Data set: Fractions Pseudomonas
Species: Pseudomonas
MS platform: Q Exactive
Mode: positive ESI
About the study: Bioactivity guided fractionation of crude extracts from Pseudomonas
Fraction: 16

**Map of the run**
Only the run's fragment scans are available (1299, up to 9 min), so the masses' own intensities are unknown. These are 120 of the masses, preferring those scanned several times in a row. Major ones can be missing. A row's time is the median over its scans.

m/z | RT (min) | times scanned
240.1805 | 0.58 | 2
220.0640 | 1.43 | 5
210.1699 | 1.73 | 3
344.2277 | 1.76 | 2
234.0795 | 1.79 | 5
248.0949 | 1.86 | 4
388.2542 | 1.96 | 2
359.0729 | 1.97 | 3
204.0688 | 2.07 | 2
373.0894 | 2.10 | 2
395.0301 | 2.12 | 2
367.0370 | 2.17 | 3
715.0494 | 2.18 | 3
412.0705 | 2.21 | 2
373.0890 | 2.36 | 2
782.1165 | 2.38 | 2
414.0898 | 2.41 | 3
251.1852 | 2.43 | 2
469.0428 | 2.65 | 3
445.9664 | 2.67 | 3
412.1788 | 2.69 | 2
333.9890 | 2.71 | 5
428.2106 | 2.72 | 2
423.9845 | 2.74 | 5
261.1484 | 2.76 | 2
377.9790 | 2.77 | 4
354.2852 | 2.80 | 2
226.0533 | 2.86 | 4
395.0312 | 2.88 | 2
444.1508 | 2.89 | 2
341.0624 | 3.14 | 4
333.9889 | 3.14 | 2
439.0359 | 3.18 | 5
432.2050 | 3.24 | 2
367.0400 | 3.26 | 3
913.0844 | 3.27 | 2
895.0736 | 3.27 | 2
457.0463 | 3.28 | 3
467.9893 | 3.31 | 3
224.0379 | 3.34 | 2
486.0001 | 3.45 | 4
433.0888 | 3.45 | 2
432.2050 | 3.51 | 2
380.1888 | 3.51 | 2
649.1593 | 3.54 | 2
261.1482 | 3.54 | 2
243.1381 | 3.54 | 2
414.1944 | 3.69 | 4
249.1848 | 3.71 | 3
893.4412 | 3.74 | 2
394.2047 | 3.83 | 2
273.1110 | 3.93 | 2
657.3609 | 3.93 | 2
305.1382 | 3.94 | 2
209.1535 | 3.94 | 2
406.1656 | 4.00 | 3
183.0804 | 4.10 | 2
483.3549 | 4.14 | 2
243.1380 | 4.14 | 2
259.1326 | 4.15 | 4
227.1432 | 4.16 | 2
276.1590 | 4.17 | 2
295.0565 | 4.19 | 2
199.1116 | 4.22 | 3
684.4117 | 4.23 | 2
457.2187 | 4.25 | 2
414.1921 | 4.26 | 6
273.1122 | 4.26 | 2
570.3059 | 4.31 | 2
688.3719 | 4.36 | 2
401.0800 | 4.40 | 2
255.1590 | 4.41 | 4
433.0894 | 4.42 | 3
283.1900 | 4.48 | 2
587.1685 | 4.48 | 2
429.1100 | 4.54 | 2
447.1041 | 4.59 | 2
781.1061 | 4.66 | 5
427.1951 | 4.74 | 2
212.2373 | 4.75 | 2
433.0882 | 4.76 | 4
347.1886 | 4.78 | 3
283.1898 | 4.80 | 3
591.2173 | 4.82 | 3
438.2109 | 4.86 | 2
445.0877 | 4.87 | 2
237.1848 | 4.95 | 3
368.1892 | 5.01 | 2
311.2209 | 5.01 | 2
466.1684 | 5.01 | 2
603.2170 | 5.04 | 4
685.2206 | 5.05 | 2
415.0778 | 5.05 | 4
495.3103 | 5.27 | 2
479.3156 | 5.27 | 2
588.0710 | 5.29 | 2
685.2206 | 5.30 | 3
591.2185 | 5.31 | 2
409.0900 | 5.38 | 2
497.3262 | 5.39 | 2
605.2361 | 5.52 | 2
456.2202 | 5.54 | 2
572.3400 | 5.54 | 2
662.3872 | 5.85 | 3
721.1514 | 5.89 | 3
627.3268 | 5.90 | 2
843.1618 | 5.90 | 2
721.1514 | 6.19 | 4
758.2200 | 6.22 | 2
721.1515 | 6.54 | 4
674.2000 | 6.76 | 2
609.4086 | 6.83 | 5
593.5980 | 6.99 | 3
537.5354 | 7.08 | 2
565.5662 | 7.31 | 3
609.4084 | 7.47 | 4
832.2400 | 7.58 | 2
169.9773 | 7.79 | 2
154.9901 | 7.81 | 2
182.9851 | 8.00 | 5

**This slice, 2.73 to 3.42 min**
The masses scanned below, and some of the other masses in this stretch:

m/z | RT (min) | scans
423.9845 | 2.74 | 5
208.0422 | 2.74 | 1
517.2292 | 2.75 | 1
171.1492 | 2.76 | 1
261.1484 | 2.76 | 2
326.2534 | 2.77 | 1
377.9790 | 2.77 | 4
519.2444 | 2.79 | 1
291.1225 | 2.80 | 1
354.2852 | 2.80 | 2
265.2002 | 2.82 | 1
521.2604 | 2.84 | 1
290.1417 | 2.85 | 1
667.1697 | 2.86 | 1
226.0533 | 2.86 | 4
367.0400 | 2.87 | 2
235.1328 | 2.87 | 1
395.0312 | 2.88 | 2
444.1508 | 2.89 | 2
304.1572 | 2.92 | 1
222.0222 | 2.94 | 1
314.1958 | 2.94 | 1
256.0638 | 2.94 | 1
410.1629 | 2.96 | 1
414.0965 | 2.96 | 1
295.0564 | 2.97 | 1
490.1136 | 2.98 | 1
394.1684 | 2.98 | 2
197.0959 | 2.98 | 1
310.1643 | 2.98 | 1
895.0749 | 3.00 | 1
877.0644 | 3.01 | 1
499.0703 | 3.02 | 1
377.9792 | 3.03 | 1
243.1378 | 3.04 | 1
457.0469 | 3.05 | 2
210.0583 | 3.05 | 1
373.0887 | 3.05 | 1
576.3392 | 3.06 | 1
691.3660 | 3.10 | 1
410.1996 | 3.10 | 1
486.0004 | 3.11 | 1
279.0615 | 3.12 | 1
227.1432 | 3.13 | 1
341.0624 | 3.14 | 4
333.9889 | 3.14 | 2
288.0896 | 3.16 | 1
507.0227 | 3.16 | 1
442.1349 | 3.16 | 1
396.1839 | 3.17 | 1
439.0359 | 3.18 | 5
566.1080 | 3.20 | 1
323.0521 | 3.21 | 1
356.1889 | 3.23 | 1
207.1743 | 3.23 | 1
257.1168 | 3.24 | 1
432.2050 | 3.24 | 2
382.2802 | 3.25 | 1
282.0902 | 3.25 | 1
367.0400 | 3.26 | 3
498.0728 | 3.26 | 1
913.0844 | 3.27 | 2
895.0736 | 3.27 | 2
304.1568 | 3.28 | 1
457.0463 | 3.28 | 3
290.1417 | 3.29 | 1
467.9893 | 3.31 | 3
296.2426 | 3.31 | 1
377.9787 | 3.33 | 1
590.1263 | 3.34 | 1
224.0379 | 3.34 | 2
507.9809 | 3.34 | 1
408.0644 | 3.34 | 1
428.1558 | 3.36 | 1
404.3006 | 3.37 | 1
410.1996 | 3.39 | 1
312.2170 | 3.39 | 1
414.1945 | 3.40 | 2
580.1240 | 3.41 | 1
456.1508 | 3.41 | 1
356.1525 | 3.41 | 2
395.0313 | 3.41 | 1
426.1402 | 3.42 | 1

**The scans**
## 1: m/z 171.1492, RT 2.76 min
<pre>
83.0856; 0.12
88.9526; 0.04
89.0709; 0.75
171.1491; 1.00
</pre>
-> Ion C9H19N2O+, likely [M+H]+ of C9H18N2O; structure open.
Ranked candidates for C9H18N2O [M+H]+: 2-amino-N-cyclohexylpropanamide, CC(N)C(=O)NC1CCCCC1 (8%); 2-(methylamino)-N-(1-methylcyclopentyl)acetamide, CNCC(=O)NC1(C)CCCC1 (4%); 1-Cyclohexyl-3-ethylurea, CCNC(=O)NC1CCCCC1 (4%); something else (84%)

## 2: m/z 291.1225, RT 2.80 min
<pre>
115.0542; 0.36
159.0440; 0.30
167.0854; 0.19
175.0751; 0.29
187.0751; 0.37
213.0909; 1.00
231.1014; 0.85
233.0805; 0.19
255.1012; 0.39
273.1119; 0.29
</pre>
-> Ion C16H19O5+, likely [M+H]+ of C16H18O5; structure open.
Ranked candidates for C16H18O5 [M+H]+: CC(=O)CC(=O)CCCC1Cc2cccc(O)c2C(=O)O1 (in silico) (13%); something else (87%)

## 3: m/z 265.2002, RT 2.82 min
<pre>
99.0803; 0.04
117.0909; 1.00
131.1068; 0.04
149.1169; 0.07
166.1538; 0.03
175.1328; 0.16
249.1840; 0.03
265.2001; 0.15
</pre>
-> Fragments: 175.1328 C9H19O3+, 117.0909 C6H13O2+. Ion C13H29O5+, likely [M+H]+ of C13H28O5; structure open. Likely class: Organooxygen compounds.
Ranked candidates for C13H28O5 [M+H]+: 3-[3-[3-(3-methoxypropoxy)propoxy]propoxy]propan-1-ol, COCCCOCCCOCCCOCCCO (10%); 2-[2-[2-(2-methoxypropoxy)propoxy]propoxy]propan-1-ol, COC(C)COC(C)COC(C)COC(C)CO (9%); COCC(C)OCC(C)OCC(C)OCC(C)O (6%); something else (75%)

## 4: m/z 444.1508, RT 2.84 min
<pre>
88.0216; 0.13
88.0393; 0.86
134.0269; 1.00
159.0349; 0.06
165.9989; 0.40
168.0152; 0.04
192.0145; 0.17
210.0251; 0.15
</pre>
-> Formula candidates: C20H30NO6S2+ 0.83. If C20H30NO6S2+: assigned ions: 192.0145 C6H10NO2S2+, 165.9989 C4H8NO2S2+, 134.0269 C4H8NO2S+, 88.0393 C3H6NO2+. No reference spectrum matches.

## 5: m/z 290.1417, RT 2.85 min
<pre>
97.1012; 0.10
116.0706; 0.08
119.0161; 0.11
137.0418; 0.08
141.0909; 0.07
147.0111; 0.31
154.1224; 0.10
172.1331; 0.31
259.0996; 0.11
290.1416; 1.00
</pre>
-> Fragments: 172.1331 C9H18NO2+, 147.0111 C5H7O3S+. Ion formula probably C13H24NO4S+.

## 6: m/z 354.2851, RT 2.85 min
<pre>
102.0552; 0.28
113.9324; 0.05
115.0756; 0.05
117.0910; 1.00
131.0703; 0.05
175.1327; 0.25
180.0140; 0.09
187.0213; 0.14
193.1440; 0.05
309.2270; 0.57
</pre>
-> The ion is C17H40NO6+. Likely class: Organooxygen compounds.

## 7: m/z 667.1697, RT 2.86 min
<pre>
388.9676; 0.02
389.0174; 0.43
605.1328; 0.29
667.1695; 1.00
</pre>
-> Formula candidates: C24H36NaO20+ 0.45. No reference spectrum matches.

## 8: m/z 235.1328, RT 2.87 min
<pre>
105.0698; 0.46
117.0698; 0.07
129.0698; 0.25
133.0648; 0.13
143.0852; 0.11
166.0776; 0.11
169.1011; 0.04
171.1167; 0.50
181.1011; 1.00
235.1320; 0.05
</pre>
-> The ion is C14H19O3+.

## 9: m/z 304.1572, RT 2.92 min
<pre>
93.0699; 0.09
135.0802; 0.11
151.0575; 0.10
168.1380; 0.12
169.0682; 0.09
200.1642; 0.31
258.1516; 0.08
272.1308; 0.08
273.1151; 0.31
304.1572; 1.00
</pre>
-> Peaks explained: 273.1151 C13H21O4S+, 200.1642 C11H22NO2+, 168.1380 C10H18NO+, 135.0802 C9H11O+. Ion C14H26NO4S+, likely [M+H]+ of C14H25NO4S; structure open. Likely class: Carboxylic acids and derivatives.

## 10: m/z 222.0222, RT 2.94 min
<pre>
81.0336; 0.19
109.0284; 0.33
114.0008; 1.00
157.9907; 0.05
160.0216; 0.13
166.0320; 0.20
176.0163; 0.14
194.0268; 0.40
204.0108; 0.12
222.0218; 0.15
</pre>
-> Fragments: 194.0268 C9H8NO2S+, 114.0008 C4H4NOS+, 109.0284 C6H5O2+. Ion C10H8NO3S+, likely [M+H]+ of C10H7NO3S; structure open.

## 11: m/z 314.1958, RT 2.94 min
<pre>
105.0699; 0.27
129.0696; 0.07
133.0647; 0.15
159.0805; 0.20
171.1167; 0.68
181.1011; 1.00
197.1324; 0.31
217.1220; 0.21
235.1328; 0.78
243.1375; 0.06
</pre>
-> Ion formula probably C16H28NO5+.

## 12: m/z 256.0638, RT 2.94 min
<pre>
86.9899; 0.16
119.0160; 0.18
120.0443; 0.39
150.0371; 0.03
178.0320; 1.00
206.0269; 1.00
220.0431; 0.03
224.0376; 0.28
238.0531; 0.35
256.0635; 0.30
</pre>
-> Ion C11H14NO4S+, likely [M+H]+ of C11H13NO4S; structure open.

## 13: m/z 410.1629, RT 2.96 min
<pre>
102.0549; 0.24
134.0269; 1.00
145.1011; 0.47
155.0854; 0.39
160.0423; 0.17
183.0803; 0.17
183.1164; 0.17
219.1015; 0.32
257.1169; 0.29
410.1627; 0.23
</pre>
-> By mass alone: 155.0854 C12H11+, 145.1011 C11H13+, 102.0549 C4H8NO2+. Formula candidates: C20H28NO6S+ 0.89. If right, neutral C20H27NO6S, [M+H]+. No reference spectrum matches.

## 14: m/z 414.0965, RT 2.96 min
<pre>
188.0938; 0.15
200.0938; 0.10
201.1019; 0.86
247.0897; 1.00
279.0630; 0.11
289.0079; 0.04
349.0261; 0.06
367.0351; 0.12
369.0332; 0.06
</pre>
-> Formula candidates: C16H20N3O8S+ 0.86. If right, neutral C16H19N3O8S, [M+H]+. If C16H20N3O8S+: fragment formulas: 247.0897 C13H15N2OS+, 201.1019 C12H13N2O+. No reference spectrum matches.

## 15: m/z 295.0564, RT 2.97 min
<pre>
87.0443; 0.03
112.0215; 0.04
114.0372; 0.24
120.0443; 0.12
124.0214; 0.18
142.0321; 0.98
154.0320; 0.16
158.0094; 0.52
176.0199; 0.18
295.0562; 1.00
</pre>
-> Ion formula probably C13H15N2O2S2+. A better scan would help confirm this.

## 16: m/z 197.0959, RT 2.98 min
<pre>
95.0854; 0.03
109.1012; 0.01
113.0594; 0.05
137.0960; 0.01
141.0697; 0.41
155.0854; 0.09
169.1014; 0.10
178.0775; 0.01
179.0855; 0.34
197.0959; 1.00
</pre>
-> The ion is C14H13O+.

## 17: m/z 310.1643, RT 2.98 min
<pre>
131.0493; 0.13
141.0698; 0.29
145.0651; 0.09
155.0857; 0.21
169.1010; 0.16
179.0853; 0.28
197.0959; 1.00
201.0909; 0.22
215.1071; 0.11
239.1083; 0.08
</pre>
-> Ion formula probably C16H24NO5+.
Ranked candidates for C16H20O5 [M+NH4]+: C=C1C(=O)OC2C=C(CO)CCC=C(C(=O)OC)CCC12 (12%); something else (88%)

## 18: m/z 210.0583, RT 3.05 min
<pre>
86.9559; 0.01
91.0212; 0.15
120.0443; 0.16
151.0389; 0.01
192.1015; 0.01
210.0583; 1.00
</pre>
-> Tentatively Aerugine, OCC1CSC(c2ccccc2O)=N1 (C10H11NO2S, [M+H]+).
Ranked candidates for C10H11NO2S [M+H]+: Aerugine, OCC1CSC(c2ccccc2O)=N1 (61%); something else (39%)

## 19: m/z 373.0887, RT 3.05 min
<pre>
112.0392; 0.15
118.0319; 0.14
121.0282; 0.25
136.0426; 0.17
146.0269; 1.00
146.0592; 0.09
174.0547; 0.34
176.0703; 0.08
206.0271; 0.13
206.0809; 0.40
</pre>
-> Fragment formulas: 206.0809 C11H12NO3+, 146.0269 C5H8NO2S+. Ion C15H21N2O5S2+, likely [M+H]+ of C15H20N2O5S2; structure open. Likely class: Carboxylic acids and derivatives.

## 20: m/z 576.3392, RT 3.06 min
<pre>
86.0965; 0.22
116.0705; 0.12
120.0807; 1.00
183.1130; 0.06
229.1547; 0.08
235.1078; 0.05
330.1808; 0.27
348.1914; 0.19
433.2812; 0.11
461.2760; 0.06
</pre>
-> Peaks explained: 330.1808 C18H24N3O3+, 120.0807 C8H10N+, 86.0965 C5H12N+. Ion C29H46N5O7+, likely [M+H]+ of C29H45N5O7; structure open. Likely class: Polypeptides.
Ranked candidates for C29H45N5O7 [M+H]+: CCC(C)C(NC(=O)C(CC(C)C)NC(=O)C(CO)NC(=O)C(N)Cc1ccccc1)C(=O)N1CCCC1C(=O)O (in silico) (6%); CCC(C)C(NC(=O)C(N)Cc1ccccc1)C(=O)NC(CO)C(=O)NC(C(=O)N1CCCC1C(=O)O)C(C)CC (in silico) (4%); something else (90%)

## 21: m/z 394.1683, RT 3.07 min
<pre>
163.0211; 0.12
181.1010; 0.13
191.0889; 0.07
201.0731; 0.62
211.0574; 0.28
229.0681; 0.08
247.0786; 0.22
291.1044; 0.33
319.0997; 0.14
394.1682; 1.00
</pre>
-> Assigned ions: 291.1044 C16H19O3S+, 211.0574 C14H11S+, 201.0731 C13H13S+. Ion formula probably C20H28NO5S+.

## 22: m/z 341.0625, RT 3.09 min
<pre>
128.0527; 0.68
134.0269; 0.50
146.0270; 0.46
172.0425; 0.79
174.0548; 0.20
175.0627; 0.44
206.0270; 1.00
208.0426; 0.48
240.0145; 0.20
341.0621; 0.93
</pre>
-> Ion C14H17N2O4S2+, likely [M+H]+ of C14H16N2O4S2; structure open. Likely class: Carboxylic acids and derivatives.

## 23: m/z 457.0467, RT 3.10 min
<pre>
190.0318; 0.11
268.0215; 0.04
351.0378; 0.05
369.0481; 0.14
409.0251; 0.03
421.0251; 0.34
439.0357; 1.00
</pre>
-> Precursor loses H2O to 439.0357, 2 H2O to 421.0251. Formula candidates: C18H18ClN2O8S+ 0.32; C22H14N2NaO6S+ 0.26. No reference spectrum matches.

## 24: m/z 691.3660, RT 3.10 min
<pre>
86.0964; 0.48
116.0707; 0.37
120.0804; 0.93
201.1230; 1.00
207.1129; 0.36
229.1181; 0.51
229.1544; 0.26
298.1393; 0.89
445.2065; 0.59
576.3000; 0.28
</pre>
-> Fragment formulas: 298.1393 C13H20N3O5+, 229.1181 C10H17N2O4+, 201.1230 C9H17N2O3+, 120.0804 C8H10N+. Ion C33H51N6O10+, likely [M+H]+ of C33H50N6O10; structure open. Likely class: Polypeptides.

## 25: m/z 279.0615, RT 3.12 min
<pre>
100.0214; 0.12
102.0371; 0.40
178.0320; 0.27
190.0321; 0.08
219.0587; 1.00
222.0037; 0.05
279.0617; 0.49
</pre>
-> Ion C13H15N2OS2+, likely [M+H]+ of C13H14N2OS2; structure open.

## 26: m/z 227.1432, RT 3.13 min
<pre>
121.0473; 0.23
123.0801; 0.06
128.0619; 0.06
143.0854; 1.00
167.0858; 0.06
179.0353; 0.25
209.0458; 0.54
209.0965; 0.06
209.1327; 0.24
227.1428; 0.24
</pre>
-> Precursor loses H2O to 209.1327. Ion formula probably C16H19O+.
Ranked candidates: 6,6-dimethyl-3-phenyl-1,4,5,6a-tetrahydropentalen-2-one, CC1(C)CCC2=C(c3ccccc3)C(=O)CC21 as [M+H]+ (6%); 6-[2-[(E)-but-2-enyl]phenyl]hex-5-enoic acid, CC=CCc1ccccc1C=CCCCC(=O)O as [M+H-H2O]+ (4%); C=C(C)CC1OC=CC2C(c3ccccc3)C12 as [M+H]+ (4%); something else (86%)

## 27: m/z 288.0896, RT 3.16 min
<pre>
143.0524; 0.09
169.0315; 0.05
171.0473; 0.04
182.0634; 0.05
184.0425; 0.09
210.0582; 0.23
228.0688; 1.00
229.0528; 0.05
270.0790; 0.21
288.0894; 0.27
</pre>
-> Precursor loses H2O to 270.0790, C2H4O2 to 228.0688. Ion C12H18NO5S+, likely [M+H]+ of C12H17NO5S; structure open.

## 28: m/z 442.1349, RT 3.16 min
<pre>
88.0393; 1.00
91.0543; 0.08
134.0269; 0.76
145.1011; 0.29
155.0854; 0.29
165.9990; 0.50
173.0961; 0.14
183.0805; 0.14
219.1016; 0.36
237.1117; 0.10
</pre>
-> By mass alone: 155.0854 C12H11+, 145.1011 C11H13+, 91.0543 C7H7+, 88.0393 C3H6NO2+. Formula candidates: C20H28NO6S2+ 0.14. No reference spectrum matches.

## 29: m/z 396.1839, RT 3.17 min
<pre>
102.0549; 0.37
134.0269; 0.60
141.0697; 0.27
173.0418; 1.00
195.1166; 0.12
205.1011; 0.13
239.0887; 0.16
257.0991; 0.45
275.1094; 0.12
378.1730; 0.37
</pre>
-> Precursor loses H2O to 378.1730. Ion formula probably C20H30NO5S+. Another ion of the same compound would help confirm this.

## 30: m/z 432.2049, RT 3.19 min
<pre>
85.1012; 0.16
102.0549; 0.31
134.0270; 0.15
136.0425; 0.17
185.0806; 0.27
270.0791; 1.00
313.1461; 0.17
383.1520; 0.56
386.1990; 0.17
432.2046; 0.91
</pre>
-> Ion C20H34NO7S+, likely [M+H]+ of C20H33NO7S; structure open. Likely class: Carboxylic acids and derivatives.

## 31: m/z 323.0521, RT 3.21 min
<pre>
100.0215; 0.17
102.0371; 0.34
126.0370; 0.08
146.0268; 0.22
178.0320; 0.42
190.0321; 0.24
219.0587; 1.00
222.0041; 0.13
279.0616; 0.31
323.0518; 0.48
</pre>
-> Precursor loses CO2 to 279.0616. [M+H]+ of C14H14N2O3S2, probably CN1C(C(=O)O)CSC1c1csc(-c2ccccc2O)n1. Likely class: Carboxylic acids and derivatives.
Ranked candidates for C14H14N2O3S2 [M+H]+: CN1C(C(=O)O)CSC1c1csc(-c2ccccc2O)n1 (72%); something else (28%)

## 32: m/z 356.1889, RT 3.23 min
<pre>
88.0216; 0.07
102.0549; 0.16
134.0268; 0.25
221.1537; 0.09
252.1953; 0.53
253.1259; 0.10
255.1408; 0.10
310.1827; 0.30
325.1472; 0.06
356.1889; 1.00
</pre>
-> Fragment formulas: 310.1827 C17H28NO2S+, 252.1953 C15H26NO2+, 134.0268 C4H8NO2S+, 102.0549 C4H8NO2+. Ion C18H30NO4S+, likely [M+H]+ of C18H29NO4S; structure open.

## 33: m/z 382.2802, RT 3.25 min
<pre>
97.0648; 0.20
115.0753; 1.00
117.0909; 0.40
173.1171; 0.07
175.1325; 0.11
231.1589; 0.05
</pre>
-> Assigned ions: 175.1325 C9H19O3+, 117.0909 C6H13O2+, 115.0753 C6H11O2+, 97.0648 C6H9O+. Ion C18H40NO7+, likely [M+NH4]+ of C18H36O7; structure open. Likely class: Organooxygen compounds.
Ranked candidates for C18H36O7 [M+NH4]+: CC(O)COC(C)COC(C)COC(C)COC(C)COCC1CO1 (in silico) (7%); CC(O)COC(C)COCC(C)OCC(C)OCC1COC(C)(C)O1 (4%); CC(=O)COCC(C)OCC(C)OCC(C)OCC(C)OCC(C)O (in silico) (3%); something else (86%)

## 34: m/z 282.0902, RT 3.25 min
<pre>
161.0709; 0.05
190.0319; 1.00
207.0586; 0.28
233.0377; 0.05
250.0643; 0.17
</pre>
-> Precursor loses CH4O to 250.0643, C2H5NO2 to 207.0586. Formula candidates: C12H16N3O3S+ 0.77. If right, neutral C12H15N3O3S, [M+H]+. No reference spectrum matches.

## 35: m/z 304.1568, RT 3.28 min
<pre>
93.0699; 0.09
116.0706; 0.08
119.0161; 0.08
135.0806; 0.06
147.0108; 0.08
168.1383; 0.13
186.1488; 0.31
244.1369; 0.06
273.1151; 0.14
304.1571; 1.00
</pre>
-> Precursor loses CH5N to 273.1151. By mass alone: 168.1383 C10H18NO+, 116.0706 C5H10NO2+, 93.0699 C7H9+. Formula candidates: C14H26NO4S+ 0.47. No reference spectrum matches.

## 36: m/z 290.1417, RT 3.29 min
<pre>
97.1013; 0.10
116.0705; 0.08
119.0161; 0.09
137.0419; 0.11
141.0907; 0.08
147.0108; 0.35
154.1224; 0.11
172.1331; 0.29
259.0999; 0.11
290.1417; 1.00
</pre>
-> Precursor loses CH5N to 259.0999. Ion formula probably C13H24NO4S+.

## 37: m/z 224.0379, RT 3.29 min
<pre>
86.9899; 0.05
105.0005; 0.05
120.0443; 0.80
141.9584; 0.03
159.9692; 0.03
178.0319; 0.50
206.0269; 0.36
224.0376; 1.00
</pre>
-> Precursor loses H2O to 206.0269, CH2O2 to 178.0319. Fragments: 206.0269 C10H8NO2S+, 178.0319 C9H8NOS+, 120.0443 C7H6NO+, 105.0005 C3H5O2S+, 86.9899 C3H3OS+. Tentatively Dihydroaeruginoic acid, O=C(O)C1CSC(c2ccccc2O)=N1 (C10H9NO3S, [M+H]+). Likely class: Carboxylic acids and derivatives.
Ranked candidates for C10H9NO3S [M+H]+: Dihydroaeruginoic acid, O=C(O)C1CSC(c2ccccc2O)=N1 (54%); something else (46%)

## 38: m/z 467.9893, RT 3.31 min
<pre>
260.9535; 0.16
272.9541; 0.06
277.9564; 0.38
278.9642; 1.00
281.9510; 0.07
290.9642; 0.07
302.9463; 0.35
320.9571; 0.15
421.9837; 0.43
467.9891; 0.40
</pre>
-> Reads as inorganic or metal-containing ion.

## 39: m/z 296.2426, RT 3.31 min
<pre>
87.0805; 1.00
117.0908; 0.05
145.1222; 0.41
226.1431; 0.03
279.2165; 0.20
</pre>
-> Assigned ions: 145.1222 C8H17O2+, 87.0805 C5H11O+. Ion C14H34NO5+, likely [M+NH4]+ of C14H30O5; structure open. Likely class: Organooxygen compounds.
Ranked candidates for C14H30O5 [M+NH4]+: CCOCC(C)OCC(C)OCC(C)OCC(C)O (42%); 2-[2-[2-(2-ethoxypropoxy)propoxy]propoxy]propan-1-ol, CCOC(C)COC(C)COC(C)COC(C)CO (4%); something else (54%)

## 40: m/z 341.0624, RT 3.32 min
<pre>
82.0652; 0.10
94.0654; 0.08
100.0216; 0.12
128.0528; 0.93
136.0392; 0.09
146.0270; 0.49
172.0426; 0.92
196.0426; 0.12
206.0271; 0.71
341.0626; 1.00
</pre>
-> Fragment formulas: 206.0271 C10H8NO2S+, 172.0426 C7H10NO2S+, 146.0270 C5H8NO2S+, 128.0528 C6H10NS+. Ion C14H17N2O4S2+, likely [M+H]+ of C14H16N2O4S2; structure open. Likely class: Carboxylic acids and derivatives.

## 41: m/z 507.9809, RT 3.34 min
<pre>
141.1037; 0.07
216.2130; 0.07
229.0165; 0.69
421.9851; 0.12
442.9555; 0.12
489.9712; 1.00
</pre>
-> Reads as inorganic or metal-containing ion.

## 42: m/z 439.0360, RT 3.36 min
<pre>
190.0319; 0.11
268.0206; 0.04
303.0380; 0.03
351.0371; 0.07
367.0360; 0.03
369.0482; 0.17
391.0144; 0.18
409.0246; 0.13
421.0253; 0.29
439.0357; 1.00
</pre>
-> Level 4: C14H6F3N8O6+.

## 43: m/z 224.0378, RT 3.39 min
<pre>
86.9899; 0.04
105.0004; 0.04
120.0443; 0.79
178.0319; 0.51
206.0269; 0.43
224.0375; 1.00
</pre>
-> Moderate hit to Dihydroaeruginoic acid, O=C(O)C1CSC(c2ccccc2O)=N1; C10H9NO3S as [M+H]+. The formula is firmer than the structure. Belongs to Carboxylic acids and derivatives.

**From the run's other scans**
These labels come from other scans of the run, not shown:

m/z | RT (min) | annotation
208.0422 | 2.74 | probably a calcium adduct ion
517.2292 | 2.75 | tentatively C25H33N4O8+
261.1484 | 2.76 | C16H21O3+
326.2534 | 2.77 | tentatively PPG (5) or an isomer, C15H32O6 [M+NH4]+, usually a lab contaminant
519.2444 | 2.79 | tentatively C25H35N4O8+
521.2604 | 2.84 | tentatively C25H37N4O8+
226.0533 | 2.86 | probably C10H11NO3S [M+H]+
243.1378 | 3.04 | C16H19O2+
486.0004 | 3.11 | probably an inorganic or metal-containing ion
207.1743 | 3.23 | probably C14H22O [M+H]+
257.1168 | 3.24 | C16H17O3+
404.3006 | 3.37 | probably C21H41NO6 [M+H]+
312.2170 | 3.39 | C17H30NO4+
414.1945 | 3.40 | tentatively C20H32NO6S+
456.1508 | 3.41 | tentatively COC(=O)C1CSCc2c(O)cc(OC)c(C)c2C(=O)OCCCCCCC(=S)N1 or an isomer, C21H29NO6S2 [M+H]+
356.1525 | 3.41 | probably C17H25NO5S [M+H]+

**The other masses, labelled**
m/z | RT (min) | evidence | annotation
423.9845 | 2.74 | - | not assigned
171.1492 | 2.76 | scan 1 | probably C9H18N2O [M+H]+
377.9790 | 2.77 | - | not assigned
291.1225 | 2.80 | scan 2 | probably C16H18O5 [M+H]+
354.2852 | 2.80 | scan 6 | C17H40NO6+
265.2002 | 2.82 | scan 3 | probably C13H28O5 [M+H]+
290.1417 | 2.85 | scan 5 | tentatively C13H24NO4S+
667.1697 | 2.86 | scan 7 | not assigned
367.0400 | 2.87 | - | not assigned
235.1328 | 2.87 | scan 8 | C14H19O3+
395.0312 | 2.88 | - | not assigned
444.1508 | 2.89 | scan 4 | not assigned
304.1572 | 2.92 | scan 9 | probably C14H25NO4S [M+H]+
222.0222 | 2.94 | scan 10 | probably C10H7NO3S [M+H]+
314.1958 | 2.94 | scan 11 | tentatively C16H28NO5+
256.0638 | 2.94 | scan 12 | probably C11H13NO4S [M+H]+
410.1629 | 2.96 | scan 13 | not assigned
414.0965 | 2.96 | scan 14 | not assigned
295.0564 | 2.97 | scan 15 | tentatively C13H15N2O2S2+
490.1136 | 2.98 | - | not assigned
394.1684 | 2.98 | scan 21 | tentatively C20H28NO5S+
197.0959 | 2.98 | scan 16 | C14H13O+
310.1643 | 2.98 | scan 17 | tentatively C16H24NO5+
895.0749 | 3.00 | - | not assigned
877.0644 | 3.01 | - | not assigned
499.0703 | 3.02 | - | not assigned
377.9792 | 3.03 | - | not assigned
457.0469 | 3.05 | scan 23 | not assigned
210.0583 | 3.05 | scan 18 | tentatively Aerugine, C10H11NO2S [M+H]+
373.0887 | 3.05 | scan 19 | probably C15H20N2O5S2 [M+H]+
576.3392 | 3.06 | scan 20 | probably C29H45N5O7 [M+H]+
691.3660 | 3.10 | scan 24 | probably C33H50N6O10 [M+H]+
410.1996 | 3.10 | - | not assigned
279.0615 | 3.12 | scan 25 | probably C13H14N2OS2 [M+H]+
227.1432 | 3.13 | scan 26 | tentatively C16H19O+
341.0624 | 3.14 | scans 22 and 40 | probably C14H16N2O4S2 [M+H]+
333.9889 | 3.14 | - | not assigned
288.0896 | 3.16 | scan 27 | probably C12H17NO5S [M+H]+
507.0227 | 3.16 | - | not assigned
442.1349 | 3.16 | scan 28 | not assigned
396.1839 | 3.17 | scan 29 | tentatively C20H30NO5S+
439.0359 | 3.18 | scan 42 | C14H6F3N8O6+
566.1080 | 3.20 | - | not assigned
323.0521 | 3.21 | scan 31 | likely CN1C(C(=O)O)CSC1c1csc(-c2ccccc2O)n1, C14H14N2O3S2 [M+H]+
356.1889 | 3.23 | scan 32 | probably C18H29NO4S [M+H]+
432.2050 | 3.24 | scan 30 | probably C20H33NO7S [M+H]+
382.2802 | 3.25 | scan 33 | probably C18H36O7 [M+NH4]+
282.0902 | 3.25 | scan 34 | not assigned
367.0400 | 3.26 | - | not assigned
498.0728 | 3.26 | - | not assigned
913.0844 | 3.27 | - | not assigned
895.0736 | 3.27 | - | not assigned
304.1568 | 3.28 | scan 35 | not assigned
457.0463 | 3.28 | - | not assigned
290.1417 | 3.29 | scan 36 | tentatively C13H24NO4S+
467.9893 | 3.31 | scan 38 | probably an inorganic or metal-containing ion
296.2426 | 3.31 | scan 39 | probably C14H30O5 [M+NH4]+
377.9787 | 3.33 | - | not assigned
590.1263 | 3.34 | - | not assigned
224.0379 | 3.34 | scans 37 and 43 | tentatively Dihydroaeruginoic acid, C10H9NO3S [M+H]+
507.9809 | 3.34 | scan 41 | probably an inorganic or metal-containing ion
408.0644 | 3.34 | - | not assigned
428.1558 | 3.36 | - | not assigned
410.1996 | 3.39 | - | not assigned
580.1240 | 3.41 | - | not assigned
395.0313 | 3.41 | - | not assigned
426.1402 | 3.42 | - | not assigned